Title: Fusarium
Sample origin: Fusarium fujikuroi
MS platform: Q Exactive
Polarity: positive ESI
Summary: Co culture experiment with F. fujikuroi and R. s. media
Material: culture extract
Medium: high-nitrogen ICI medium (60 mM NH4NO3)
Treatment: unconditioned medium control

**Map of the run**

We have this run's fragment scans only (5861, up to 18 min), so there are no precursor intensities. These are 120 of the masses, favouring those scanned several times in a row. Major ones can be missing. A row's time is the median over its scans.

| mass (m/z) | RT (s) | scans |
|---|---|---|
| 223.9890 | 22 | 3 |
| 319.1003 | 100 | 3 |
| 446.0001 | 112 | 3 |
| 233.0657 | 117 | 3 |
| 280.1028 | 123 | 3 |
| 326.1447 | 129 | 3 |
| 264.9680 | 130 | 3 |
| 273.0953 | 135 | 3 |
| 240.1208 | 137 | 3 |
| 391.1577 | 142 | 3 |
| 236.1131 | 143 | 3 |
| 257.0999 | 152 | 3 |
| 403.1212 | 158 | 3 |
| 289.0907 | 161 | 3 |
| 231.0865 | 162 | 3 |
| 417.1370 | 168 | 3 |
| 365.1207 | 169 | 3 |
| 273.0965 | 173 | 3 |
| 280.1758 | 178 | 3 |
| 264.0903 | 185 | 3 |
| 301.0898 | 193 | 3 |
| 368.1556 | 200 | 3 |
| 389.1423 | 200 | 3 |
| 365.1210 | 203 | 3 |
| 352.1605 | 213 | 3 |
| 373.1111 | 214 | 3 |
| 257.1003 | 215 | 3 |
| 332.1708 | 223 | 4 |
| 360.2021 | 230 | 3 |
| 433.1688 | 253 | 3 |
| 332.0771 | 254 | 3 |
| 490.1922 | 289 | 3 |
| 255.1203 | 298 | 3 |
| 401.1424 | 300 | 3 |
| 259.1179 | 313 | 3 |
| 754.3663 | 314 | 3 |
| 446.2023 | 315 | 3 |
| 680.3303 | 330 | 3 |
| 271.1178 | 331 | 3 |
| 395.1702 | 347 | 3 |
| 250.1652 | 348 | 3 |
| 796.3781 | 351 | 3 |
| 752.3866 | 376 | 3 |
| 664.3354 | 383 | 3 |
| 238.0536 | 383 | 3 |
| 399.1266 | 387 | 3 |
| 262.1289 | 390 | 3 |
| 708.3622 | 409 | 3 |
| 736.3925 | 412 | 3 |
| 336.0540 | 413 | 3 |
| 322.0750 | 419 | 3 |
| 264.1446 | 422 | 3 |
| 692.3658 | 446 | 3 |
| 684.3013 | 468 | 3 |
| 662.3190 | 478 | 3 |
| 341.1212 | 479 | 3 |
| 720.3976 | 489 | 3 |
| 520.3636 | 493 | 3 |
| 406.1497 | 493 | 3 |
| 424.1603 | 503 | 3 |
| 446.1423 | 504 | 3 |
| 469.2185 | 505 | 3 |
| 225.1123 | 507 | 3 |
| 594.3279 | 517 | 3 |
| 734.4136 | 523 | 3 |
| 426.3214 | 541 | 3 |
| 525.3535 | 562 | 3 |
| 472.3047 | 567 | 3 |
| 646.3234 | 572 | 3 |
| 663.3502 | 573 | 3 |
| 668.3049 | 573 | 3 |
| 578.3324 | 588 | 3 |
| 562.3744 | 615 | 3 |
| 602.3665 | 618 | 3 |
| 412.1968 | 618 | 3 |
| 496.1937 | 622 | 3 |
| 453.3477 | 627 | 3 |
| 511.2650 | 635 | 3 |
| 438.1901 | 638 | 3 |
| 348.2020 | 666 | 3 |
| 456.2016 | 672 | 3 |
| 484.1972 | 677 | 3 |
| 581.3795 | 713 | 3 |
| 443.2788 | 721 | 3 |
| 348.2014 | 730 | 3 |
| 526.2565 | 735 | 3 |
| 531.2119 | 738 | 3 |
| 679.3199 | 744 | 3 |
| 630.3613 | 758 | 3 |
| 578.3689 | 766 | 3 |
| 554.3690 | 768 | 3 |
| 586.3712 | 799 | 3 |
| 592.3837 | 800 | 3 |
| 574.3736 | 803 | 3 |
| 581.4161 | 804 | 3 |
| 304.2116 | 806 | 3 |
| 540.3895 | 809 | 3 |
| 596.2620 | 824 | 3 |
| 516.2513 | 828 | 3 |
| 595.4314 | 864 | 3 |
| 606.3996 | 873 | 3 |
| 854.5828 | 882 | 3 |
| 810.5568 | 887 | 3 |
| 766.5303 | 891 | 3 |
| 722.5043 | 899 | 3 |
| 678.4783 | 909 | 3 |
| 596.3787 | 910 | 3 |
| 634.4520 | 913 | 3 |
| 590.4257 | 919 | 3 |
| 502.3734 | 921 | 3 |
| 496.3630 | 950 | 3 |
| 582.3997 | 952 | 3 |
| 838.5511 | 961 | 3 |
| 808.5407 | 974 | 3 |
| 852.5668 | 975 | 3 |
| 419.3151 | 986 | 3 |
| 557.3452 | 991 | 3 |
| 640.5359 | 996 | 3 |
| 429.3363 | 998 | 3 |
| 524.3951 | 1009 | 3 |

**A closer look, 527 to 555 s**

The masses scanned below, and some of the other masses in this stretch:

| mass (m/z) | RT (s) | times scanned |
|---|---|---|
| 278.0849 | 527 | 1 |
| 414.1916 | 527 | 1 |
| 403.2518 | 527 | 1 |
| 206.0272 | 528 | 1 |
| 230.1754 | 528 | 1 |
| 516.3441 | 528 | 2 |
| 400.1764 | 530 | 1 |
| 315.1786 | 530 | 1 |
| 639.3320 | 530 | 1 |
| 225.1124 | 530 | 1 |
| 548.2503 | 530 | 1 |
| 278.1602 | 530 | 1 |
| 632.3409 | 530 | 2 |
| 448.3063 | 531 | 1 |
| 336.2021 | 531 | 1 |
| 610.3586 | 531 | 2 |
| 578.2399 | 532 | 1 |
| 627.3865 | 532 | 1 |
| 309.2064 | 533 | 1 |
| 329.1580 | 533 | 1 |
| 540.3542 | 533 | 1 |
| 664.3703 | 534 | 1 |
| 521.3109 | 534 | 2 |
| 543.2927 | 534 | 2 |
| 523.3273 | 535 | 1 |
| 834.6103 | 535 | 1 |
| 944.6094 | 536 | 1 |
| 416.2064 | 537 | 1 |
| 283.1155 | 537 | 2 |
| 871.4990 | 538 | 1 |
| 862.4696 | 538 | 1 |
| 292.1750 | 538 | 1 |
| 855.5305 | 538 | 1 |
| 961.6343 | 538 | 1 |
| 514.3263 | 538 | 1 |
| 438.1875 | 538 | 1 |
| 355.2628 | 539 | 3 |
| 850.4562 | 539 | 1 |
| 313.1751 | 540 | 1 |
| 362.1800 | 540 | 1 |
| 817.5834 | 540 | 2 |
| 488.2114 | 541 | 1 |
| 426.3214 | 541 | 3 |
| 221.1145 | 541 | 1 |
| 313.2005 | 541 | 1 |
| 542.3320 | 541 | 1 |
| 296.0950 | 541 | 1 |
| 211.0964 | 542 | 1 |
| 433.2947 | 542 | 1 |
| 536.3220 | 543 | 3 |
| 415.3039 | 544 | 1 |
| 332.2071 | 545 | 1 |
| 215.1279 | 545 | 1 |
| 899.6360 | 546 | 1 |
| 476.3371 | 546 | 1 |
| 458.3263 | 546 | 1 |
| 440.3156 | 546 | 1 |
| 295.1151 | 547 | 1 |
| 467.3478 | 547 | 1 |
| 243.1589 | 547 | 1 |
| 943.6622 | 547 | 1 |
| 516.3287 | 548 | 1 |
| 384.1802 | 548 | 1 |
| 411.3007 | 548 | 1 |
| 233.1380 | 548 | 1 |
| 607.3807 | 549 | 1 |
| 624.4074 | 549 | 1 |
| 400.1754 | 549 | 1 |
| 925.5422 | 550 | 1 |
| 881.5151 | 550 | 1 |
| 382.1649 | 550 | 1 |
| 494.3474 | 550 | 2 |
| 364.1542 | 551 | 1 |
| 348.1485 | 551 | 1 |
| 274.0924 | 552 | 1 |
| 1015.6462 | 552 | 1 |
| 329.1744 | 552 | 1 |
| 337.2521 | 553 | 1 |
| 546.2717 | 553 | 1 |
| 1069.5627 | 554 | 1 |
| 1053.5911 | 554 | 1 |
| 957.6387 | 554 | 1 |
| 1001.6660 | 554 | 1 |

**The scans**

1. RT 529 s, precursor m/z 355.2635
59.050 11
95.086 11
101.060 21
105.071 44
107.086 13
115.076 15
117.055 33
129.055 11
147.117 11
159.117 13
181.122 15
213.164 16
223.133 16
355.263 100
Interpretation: The ion is C24H35O2+. Possibly formed in the source.
Peaks:
  355.263 C24H35O2+ precursor
  213.164 C16H21+ loss of C8H14O2
  181.122 C11H17O2+ loss of C13H18
  159.117 C12H15+ loss of C12H20O2
  147.117 C11H15+
  115.076 C6H11O2+
  107.086 C8H11+
  105.071 C8H9+
  101.060 C5H9O2+
  95.086 C7H11+
  59.050 C3H7O+

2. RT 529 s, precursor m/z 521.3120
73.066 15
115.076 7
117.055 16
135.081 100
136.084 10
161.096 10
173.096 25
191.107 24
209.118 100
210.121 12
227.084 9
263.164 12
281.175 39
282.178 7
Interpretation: Ion C29H45O8+, likely [M+H]+ of C29H44O8; structure open.
Peaks:
  281.175 C16H25O4+
  263.164 C16H23O3+
  209.118 C12H17O3+
  191.107 C12H15O2+
  173.096 C12H13O+
  161.096 C11H13O+
  135.081 C9H11O+
  117.055 C5H9O3+
  115.076 C6H11O2+
  73.066 C4H9O+

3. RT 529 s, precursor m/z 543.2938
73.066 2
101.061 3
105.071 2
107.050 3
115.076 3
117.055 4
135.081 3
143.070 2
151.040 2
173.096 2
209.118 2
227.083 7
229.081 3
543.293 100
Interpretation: Appears at about the same time as scan 2, and together they fit one molecule, C29H44O8, as [M+H]+ there and [M+Na]+ here. Without that clue: Low-mass fragments fit 135.081 C9H11O+, 117.055 C5H9O3+, 115.076 C6H11O2+, 107.050 C7H7O+, 105.071 C8H9+, 101.061 C5H9O2+, 73.066 C4H9O+.

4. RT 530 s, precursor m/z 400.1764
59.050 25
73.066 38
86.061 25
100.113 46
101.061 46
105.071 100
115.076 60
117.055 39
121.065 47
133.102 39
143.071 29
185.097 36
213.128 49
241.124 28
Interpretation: Best ion formula, uncertain: C22H26NO6+. This scan alone may not settle the call.
Peaks:
  213.128 C15H17O+ loss of C7H9NO5
  185.097 C13H13O+
  133.102 C10H13+
  121.065 C8H9O+
  117.055 C5H9O3+
  115.076 C6H11O2+
  105.071 C8H9+
  101.061 C5H9O2+
  100.113 C6H14N+
  86.061 C4H8NO+
  73.066 C4H9O+

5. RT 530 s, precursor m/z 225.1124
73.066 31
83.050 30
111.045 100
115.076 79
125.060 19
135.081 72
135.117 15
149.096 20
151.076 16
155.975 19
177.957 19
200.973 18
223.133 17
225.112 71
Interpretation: Low-mass fragments fit 149.096 C10H13O+, 135.117 C10H15+, 135.081 C9H11O+, 125.060 C7H9O2+, 115.076 C6H11O2+, 111.045 C6H7O2+, 83.050 C5H7O+.

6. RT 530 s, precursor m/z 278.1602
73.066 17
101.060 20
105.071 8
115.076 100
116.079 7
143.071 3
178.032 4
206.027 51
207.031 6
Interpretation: Low-mass fragments fit 115.076 C6H11O2+, 101.060 C5H9O2+, 73.066 C4H9O+.

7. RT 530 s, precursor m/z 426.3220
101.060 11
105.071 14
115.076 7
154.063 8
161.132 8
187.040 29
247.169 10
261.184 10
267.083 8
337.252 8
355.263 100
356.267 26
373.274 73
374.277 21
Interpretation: C24H40O5, [M+NH4]+: cholic acid or an isomer (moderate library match). CC(CCC(=O)O)C1CCC2C3C(O)CC4CC(O)CCC4(C)C3CC(O)C12C.
Peaks:
  373.274 C24H37O3+ loss of 2 H2O + NH3
  355.263 C24H35O2+
  337.252 C24H33O+
  161.132 C12H17+
  105.071 C8H9+
  101.060 C5H9O2+

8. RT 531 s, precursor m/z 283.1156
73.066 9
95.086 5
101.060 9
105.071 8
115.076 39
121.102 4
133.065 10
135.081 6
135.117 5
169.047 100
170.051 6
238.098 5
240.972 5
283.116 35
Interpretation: Low-mass fragments fit 115.076 C6H11O2+, 105.071 C8H9+, 101.060 C5H9O2+, 73.066 C4H9O+.

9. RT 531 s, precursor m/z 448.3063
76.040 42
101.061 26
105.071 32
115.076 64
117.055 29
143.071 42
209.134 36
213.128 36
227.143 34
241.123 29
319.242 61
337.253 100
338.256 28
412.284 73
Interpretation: [M+H-H2O]+ of C26H43NO6; a weak lead is glycocholic acid, CC(CCC(=O)NCC(=O)O)C1CCC2C3C(O)CC4CC(O)CCC4(C)C3CC(O)C12C or something close to it.
Peaks:
  412.284 C26H38NO3+ loss of 2 H2O
  337.253 C24H33O+
  319.242 C24H31+
  241.123 C16H17O2+
  227.143 C16H19O+
  213.128 C15H17O+
  209.134 C16H17+
  117.055 C5H9O3+
  115.076 C6H11O2+
  105.071 C8H9+
  101.061 C5H9O2+
  76.040 C2H6NO2+

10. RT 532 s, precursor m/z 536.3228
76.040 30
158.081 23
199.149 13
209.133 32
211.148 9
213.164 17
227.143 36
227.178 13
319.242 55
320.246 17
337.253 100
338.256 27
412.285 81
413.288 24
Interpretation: Low-mass fragments fit 76.040 C2H6NO2+.

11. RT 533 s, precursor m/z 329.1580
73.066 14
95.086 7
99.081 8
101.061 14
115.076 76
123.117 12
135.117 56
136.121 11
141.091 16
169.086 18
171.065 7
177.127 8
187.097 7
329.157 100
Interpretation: Low-mass fragments fit 141.091 C8H13O2+, 135.117 C10H15+, 123.117 C9H15+, 115.076 C6H11O2+, 101.061 C5H9O2+, 99.081 C6H11O+, 95.086 C7H11+. Candidate ion formulas, none certain: C16H25O7+ 0.29.

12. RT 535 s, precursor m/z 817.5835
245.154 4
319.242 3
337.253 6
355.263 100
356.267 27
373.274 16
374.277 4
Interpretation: Appears at about the same time as scan 7, and together they fit one molecule, C24H40O5, as [M+NH4]+ there and [2M+H]+ here. That would make the ion C48H81O10+.
Peaks:
  373.274 C24H37O3+
  355.263 C24H35O2+
  337.253 C24H33O+
  245.154 C16H21O2+

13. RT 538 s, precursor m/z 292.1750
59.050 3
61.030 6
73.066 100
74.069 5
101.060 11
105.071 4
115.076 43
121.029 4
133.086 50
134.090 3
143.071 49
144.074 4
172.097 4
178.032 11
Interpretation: Ion C13H26NO6+, likely [M+NH4]+ of C13H22O6; structure open.
Peaks:
  172.097 C8H14NO3+ loss of C5H12O3
  133.086 C6H13O3+ loss of C7H13NO3
  115.076 C6H11O2+ loss of C7H15NO4
  101.060 C5H9O2+ loss of C8H17NO4
  73.066 C4H9O+
  61.030 C2H5O2+

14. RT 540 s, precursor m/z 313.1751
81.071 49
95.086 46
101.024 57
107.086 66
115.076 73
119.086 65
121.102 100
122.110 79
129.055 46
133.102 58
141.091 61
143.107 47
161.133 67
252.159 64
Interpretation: Candidate ion formulas, none certain: C15H25N2O5+ 0.59. The first would be C15H24N2O5 as [M+H]+. Under C15H25N2O5+: fragment formulas: 252.159 C14H22NO3+, 161.133 C12H17+, 143.107 C8H15O2+, 141.091 C8H13O2+, 133.102 C10H13+, 129.055 C6H9O3+, 121.102 C9H13+, 119.086 C9H11+, 115.076 C6H11O2+, 107.086 C8H11+, 101.024 C4H5O3+, 95.086 C7H11+, 81.071 C6H9+.

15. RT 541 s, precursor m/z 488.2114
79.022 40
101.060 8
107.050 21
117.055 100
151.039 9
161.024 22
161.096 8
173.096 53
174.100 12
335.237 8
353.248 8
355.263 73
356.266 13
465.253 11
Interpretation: Low-mass fragments fit 117.055 C5H9O3+, 107.050 C7H7O+, 101.060 C5H9O2+.

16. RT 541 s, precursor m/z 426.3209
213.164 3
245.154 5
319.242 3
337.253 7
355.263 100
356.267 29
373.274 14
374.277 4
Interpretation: C24H40O5, seen as [M+NH4]+. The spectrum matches cholic acid, CC(CCC(=O)O)C1CCC2C3C(O)CC4CC(O)CCC4(C)C3CC(O)C12C (MSI level 2).
Peaks:
  355.263 C24H35O2+
  337.253 C24H33O+
  213.164 C16H21+

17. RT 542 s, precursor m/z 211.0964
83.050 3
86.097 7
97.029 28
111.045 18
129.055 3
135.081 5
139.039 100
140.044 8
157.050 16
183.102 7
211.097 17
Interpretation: The ion is C11H15O4+.
Peaks:
  211.097 C11H15O4+ precursor
  183.102 C10H15O3+ loss of CO
  157.050 C7H9O4+ loss of C4H6
  139.039 C7H7O3+ loss of C4H8O
  135.081 C9H11O+ loss of C2H4O3
  111.045 C6H7O2+ loss of C5H8O2
  97.029 C5H5O2+ loss of C6H10O2

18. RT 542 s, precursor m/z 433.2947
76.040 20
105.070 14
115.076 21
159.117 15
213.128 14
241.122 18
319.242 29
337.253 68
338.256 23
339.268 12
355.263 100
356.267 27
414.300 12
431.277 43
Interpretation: Best ion formula, uncertain: C26H41O5+.
Possible structures for C26H40O5 [M+H]+ (probability):
  0.15 CC(=O)OC1CCC2(C)C(CC(=O)C3C2CCC2(C)C(C(C)CCC(=O)O)CCC32)C1
  0.05 COC(=O)CCC(C)C1CCC2C3CC(=O)C4CC(OC=O)CCC4(C)C3CCC12C
  0.80 not listed
Peaks:
  355.263 C24H35O2+ loss of C2H6O3
  339.268 C24H35O+ loss of C2H6O4
  337.253 C24H33O+
  319.242 C24H31+
  213.128 C15H17O+
  159.117 C12H15+
  115.076 C6H11O2+
  105.070 C8H9+

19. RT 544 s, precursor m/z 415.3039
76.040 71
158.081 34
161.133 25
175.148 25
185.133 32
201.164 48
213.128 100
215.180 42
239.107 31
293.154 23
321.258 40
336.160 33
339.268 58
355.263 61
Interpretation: Low-mass fragments fit 161.133 C12H17+, 76.040 C2H6NO2+.

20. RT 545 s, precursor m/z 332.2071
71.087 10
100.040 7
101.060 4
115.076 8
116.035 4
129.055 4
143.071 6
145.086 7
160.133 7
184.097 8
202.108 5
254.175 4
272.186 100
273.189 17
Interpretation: Ion C16H30NO6+, likely [M+H]+ of C16H29NO6; structure open.
Peaks:
  272.186 C14H26NO4+ loss of C2H4O2
  254.175 C14H24NO3+ loss of C2H6O3
  202.108 C9H16NO4+ loss of C7H14O2
  184.097 C9H14NO3+ loss of C7H16O3
  160.133 C8H18NO2+ loss of C8H12O4
  145.086 C7H13O3+ loss of C9H17NO3
  129.055 C6H9O3+
  115.076 C6H11O2+
  101.060 C5H9O2+
  100.040 C4H6NO2+
  71.087 C5H11+

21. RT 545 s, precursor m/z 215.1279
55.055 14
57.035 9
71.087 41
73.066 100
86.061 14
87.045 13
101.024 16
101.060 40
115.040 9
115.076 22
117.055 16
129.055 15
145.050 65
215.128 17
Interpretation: Best ion formula, uncertain: C11H19O4+.
Peaks:
  215.128 C11H19O4+ precursor
  145.050 C6H9O4+ loss of C5H10
  129.055 C6H9O3+ loss of C5H10O
  117.055 C5H9O3+ loss of C6H10O
  115.076 C6H11O2+ loss of C5H8O2
  115.040 C5H7O3+ loss of C6H12O
  101.060 C5H9O2+ loss of C6H10O2
  101.024 C4H5O3+ loss of C7H14O
  87.045 C4H7O2+ loss of C7H12O2
  73.066 C4H9O+ loss of C7H10O3
  71.087 C5H11+ loss of C6H8O4
  57.035 C3H5O+ loss of C8H14O3
  55.055 C4H7+ loss of C7H12O4

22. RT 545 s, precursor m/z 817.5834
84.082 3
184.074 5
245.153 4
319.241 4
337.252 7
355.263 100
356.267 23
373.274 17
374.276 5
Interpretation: Elutes with scan 16, and the two masses fit one molecule, C24H40O5, as [M+NH4]+ there and [2M+H]+ here. So this ion is probably C48H81O10+.
Peaks:
  373.274 C24H37O3+
  355.263 C24H35O2+
  337.252 C24H33O+

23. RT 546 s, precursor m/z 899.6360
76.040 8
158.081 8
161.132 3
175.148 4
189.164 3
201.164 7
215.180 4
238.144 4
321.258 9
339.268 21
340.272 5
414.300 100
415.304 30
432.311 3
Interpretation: The ion is C52H87N2O10+.
Peaks:
  414.300 C26H40NO3+
  339.268 C24H35O+
  321.258 C24H33+
  201.164 C15H21+
  175.148 C13H19+
  158.081 C7H12NO3+
  76.040 C2H6NO2+

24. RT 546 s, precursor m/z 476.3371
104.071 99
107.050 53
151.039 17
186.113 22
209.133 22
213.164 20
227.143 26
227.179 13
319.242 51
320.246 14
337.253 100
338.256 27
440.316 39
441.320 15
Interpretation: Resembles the [M+H-H2O]+ spectrum of Ser-CA (CC(CCC(=O)NC(CO)C(=O)O)C1CCC2C3C(O)CC4CC(O)CCC4(C)C3CC(O)C12C, m/z 478.3163); the precursor differs by +CH2 -O. Ion formula C28H46NO5+. Treat the relationship as a lead only.
Peaks:
  440.316 C28H42NO3+ loss of 2 H2O
  227.179 C17H23+
  227.143 C16H19O+
  213.164 C16H21+
  209.133 C16H17+
  186.113 C9H16NO3+
  104.071 C4H10NO2+

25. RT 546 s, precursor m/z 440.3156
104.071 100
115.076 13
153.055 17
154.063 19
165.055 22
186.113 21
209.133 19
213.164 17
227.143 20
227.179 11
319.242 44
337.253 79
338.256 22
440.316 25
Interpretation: Ion C28H42NO3+, likely [M+H-2H2O]+ of C28H45NO5; structure open.
Peaks:
  440.316 C28H42NO3+ precursor
  337.253 C24H33O+ loss of C4H9NO2
  319.242 C24H31+ loss of C4H11NO3
  227.143 C16H19O+
  213.164 C16H21+
  209.133 C16H17+
  186.113 C9H16NO3+
  165.055 C9H9O3+
  154.063 C8H10O3+•
  153.055 C8H9O3+
  115.076 C6H11O2+
  104.071 C4H10NO2+

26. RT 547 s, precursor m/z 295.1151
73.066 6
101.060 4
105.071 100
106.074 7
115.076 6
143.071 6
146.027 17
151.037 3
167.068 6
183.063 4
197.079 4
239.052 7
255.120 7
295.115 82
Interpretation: Ion C13H20NaO6+, likely [M+Na]+ of C13H20O6; structure open.
Peaks:
  295.115 C13H20NaO6+ precursor
  239.052 C9H12NaO6+ loss of C4H8
  183.063 C7H12NaO4+ loss of C6H8O2
  167.068 C7H12NaO3+ loss of C6H8O3
  115.076 C6H11O2+ loss of C7H9NaO4
  105.071 C8H9+ loss of C5H11NaO6
  73.066 C4H9O+

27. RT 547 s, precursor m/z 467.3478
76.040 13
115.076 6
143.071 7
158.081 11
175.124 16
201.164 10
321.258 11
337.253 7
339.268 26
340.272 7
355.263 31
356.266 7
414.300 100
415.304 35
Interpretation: [M+NH4]+ of C26H43NO5; probably Glycoursodeoxycholic acid, CC(CCC(=O)NCC(=O)O)C1CCC2C3C(O)CC4CC(O)CCC4(C)C3CCC12C or a near isomer. Likely class: Steroids and steroid derivatives.
Peaks:
  414.300 C26H40NO3+ loss of 2 H2O + NH3
  355.263 C24H35O2+
  339.268 C24H35O+
  337.253 C24H33O+
  321.258 C24H33+
  201.164 C15H21+
  175.124 C11H15N2+
  158.081 C7H12NO3+
  115.076 C6H11O2+
  76.040 C2H6NO2+

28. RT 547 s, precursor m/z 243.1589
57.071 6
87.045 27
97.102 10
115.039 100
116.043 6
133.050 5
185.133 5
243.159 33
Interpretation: Best ion formula, uncertain: C13H23O4+.
Peaks:
  243.159 C13H23O4+ precursor
  133.050 C5H9O4+ loss of C8H14
  115.039 C5H7O3+ loss of C8H16O
  97.102 C7H13+ loss of C6H10O4
  87.045 C4H7O2+ loss of C9H16O2
  57.071 C4H9+ loss of C9H14O4

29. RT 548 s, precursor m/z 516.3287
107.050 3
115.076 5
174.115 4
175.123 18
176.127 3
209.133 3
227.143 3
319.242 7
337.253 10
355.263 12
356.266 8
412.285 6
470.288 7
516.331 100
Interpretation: Ion C28H47NNaO6+, likely [M+Na]+ of C28H47NO6; structure open. This ion alone may not settle the call.
Peaks:
  516.331 C28H47NNaO6+ precursor
  470.288 C26H41NNaO5+ loss of C2H6O
  337.253 C22H34NaO+ loss of C6H13NO5
  227.143 C16H19O+
  209.133 C16H17+
  115.076 C6H11O2+
  107.050 C7H7O+

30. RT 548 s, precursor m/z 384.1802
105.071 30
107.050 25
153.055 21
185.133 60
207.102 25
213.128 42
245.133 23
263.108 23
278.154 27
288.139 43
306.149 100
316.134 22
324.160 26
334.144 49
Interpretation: The ion is C22H26NO5+.
Peaks:
  334.144 C21H20NO3+
  324.160 C20H22NO3+ loss of C2H4O2
  316.134 C21H18NO2+
  306.149 C20H20NO2+ loss of C2H6O3
  288.139 C20H18NO+
  278.154 C19H20NO+ loss of C3H6O4
  263.108 C18H15O2+ loss of C4H11NO3
  245.133 C19H17+ loss of C3H9NO5
  213.128 C15H17O+ loss of C7H9NO4
  207.102 C12H15O3+ loss of C10H11NO2
  185.133 C14H17+ loss of C8H9NO5
  153.055 C8H9O3+
  107.050 C7H7O+
  105.071 C8H9+

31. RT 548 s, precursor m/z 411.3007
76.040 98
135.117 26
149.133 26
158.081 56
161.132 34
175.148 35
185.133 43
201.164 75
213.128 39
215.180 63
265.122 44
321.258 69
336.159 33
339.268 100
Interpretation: Low-mass fragments fit 161.132 C12H17+, 149.133 C11H17+, 135.117 C10H15+, 76.040 C2H6NO2+. Candidate ion formulas, none certain: C26H39N2O2+ 0.50.

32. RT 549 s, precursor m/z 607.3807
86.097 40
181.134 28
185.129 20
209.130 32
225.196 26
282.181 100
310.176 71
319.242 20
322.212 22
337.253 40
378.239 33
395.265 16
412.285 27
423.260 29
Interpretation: [M+H]+ of C30H50N6O7; a weak lead is fusahexin, CC(C)CC1NC(=O)C(C)NC(=O)C(CC(C)C)NC(=O)C(CC(C)C)NC(=O)C2CCC3OC(C)C(NC1=O)C(=O)N32 or something close to it.
Possible structures for C30H50N6O7 [M+H]+ (probability):
  0.39 fusahexin, CC(C)CC1NC(=O)C(C)NC(=O)C(CC(C)C)NC(=O)C(CC(C)C)NC(=O)C2CCC3OC(C)C(NC1=O)C(=O)N32
  0.61 not listed
Peaks:
  423.260 C21H35N4O5+ loss of C9H16N2O2
  412.285 C26H38NO3+ loss of C4H13N5O4
  395.265 C20H35N4O4+
  337.253 C24H33O+
  322.212 C17H28N3O3+
  319.242 C24H31+
  310.176 C15H24N3O4+
  282.181 C14H24N3O3+
  225.196 C13H25N2O+
  185.129 C9H17N2O2+
  181.134 C10H17N2O+
  86.097 C5H12N+

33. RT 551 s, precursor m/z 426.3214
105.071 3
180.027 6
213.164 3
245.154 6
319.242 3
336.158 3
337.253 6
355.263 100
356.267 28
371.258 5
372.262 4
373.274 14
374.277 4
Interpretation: cholic acid, CC(CCC(=O)O)C1CCC2C3C(O)CC4CC(O)CCC4(C)C3CC(O)C12C or a close isomer (C24H40O5, [M+NH4]+).
Possible structures for C24H40O5 [M+NH4]+ (probability):
  0.44 cholic acid, CC(CCC(=O)O)C1CCC2C3C(O)CC4CC(O)CCC4(C)C3CC(O)C12C
  0.10 Muricholic acid, CC(CCC(=O)O)C1CCC2C3C(O)C(O)C4CC(O)CCC4(C)C3CCC12C
  0.07 CC(CCC(=O)O)C1C(O)CC2C3C(O)CC4CCCCC4(C)C3CC(O)C21C
  0.05 CC(CCC(=O)O)C1CC(O)C2C3CCC4CC(O)CCC4(C)C3C(O)CC12C
  0.04 1,3,12-Trihydroxycholan-24-oic acid, CC(CCC(=O)O)C1CCC2C3CCC4CC(O)CC(O)C4(C)C3CC(O)C12C
  0.30 not listed
Peaks:
  373.274 C24H37O3+ loss of 2 H2O + NH3
  355.263 C24H35O2+
  337.253 C24H33O+

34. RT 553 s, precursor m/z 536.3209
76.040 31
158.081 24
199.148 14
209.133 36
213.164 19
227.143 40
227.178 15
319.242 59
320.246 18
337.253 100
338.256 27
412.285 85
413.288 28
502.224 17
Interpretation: No annotation.

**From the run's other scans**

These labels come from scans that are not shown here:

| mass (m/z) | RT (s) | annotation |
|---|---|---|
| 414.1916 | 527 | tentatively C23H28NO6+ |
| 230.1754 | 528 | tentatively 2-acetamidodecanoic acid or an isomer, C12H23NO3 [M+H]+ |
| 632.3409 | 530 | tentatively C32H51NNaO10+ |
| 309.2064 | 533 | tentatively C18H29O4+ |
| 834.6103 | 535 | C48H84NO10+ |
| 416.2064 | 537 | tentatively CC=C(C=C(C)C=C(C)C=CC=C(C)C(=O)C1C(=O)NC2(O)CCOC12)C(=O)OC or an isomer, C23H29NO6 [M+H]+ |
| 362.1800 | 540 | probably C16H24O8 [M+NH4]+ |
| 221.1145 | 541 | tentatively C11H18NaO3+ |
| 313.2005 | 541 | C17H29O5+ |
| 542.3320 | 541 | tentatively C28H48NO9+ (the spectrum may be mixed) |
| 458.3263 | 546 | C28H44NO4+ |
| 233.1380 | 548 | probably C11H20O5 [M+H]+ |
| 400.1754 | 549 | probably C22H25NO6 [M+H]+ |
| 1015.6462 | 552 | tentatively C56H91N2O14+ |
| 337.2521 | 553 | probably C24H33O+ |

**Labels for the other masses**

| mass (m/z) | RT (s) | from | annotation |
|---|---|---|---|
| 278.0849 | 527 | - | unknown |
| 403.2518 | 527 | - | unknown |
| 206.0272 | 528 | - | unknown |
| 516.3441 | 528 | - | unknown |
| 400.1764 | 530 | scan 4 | tentatively C22H26NO6+ |
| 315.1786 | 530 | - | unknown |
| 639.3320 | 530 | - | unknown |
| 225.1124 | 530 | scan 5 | unknown |
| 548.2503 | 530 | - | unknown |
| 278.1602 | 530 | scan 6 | unknown |
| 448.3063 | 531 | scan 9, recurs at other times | tentatively glycocholic acid or an isomer, C26H43NO6 [M+H-H2O]+ (perhaps background, or a peak's tail) |
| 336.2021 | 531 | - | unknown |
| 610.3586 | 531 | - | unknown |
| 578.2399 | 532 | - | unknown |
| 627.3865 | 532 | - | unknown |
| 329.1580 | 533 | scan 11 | unknown |
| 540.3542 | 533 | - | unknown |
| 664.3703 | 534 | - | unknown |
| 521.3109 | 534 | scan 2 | probably C29H44O8 [M+H]+ |
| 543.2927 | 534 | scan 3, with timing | probably [M+Na]+ of the molecule that gives 521.3109 (C29H44O8) |
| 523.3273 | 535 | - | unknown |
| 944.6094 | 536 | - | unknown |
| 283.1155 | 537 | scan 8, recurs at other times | unknown (perhaps background, or a peak's tail) |
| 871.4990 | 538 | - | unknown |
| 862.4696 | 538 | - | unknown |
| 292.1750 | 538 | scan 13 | probably C13H22O6 [M+NH4]+ |
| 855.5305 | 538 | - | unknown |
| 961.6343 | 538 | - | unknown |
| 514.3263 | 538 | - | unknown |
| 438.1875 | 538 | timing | probably [M+Na]+ of the molecule that gives 416.2064 (C23H29NO6) |
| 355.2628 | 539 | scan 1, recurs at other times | C24H35O2+ (perhaps background, or a peak's tail) |
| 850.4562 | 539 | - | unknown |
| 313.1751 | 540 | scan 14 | unknown |
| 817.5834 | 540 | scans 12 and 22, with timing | probably [2M+H]+ of the molecule that gives 426.3214 (putatively cholic acid) |
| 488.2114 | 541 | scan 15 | unknown |
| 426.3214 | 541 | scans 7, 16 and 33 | putatively cholic acid, C24H40O5 [M+NH4]+ |
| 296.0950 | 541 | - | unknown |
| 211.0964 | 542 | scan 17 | C11H15O4+ |
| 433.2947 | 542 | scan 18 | tentatively C26H41O5+ |
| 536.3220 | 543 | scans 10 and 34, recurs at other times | unknown (perhaps background, or a peak's tail) |
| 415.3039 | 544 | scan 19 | unknown |
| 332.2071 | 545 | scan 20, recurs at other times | probably C16H29NO6 [M+H]+ (perhaps background, or a peak's tail) |
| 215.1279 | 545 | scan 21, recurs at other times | tentatively C11H19O4+ (perhaps background, or a peak's tail) |
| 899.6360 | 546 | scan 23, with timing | probably [2M+H]+ of the molecule that gives 467.3478 (likely Glycoursodeoxycholic acid or an isomer) |
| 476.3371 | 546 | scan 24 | C28H46NO5+ |
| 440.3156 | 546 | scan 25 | probably C28H45NO5 [M+H-2H2O]+ |
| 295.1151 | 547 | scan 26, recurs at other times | probably C13H20O6 [M+Na]+ (perhaps background, or a peak's tail) |
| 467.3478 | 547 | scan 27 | likely Glycoursodeoxycholic acid or an isomer, C26H43NO5 [M+NH4]+ |
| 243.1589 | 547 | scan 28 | tentatively C13H23O4+ |
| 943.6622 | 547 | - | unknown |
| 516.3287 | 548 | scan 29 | probably C28H47NO6 [M+Na]+ |
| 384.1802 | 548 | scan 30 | C22H26NO5+ |
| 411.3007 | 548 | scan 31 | unknown |
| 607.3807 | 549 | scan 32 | tentatively fusahexin or an isomer, C30H50N6O7 [M+H]+ |
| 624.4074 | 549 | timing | probably [M+NH4]+ of the molecule that gives 607.3807 (tentatively fusahexin or an isomer) |
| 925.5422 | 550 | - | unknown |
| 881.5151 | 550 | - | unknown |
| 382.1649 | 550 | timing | probably [M+H-H2O]+ of the molecule that gives 400.1754 (C22H25NO6) |
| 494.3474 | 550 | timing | probably [M+H]+ of the molecule that gives 516.3287 (C28H47NO6) |
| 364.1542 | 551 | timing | probably [M+H-2H2O]+ of the molecule that gives 400.1754 (C22H25NO6) |
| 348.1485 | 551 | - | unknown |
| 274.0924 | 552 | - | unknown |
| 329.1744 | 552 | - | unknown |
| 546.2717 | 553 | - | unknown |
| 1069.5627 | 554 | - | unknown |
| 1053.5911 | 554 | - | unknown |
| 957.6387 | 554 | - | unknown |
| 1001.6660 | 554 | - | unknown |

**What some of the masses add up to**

- At 534 s, 2 masses probably come from one molecule, C29H44O8: 521.3109 [M+H]+ and 543.2927 [M+Na]+.
- At 537 s, 2 masses probably come from one molecule, tentatively CC=C(C=C(C)C=C(C)C=CC=C(C)C(=O)C1C(=O)NC2(O)CCOC12)C(=O)OC or an isomer (C23H29NO6): 416.2064 [M+H]+ and 438.1875 [M+Na]+.
- At 541 s, 2 masses probably come from one molecule, putatively cholic acid (C24H40O5): 426.3214 [M+NH4]+ and 817.5834 [2M+H]+.
- At 547 s, 2 masses probably come from one molecule, likely Glycoursodeoxycholic acid or an isomer (C26H43NO5): 467.3478 [M+NH4]+ and 899.6360 [2M+H]+.
- At 548 s, 2 masses probably come from one molecule, C28H47NO6: 516.3287 [M+Na]+ and 494.3474 [M+H]+.
- At 549 s, 2 masses probably come from one molecule, tentatively fusahexin or an isomer (C30H50N6O7): 607.3807 [M+H]+ and 624.4074 [M+NH4]+.
- At 549 s, 3 masses probably come from one molecule, C22H25NO6: 400.1754 [M+H]+, 382.1649 [M+H-H2O]+ and 364.1542 [M+H-2H2O]+.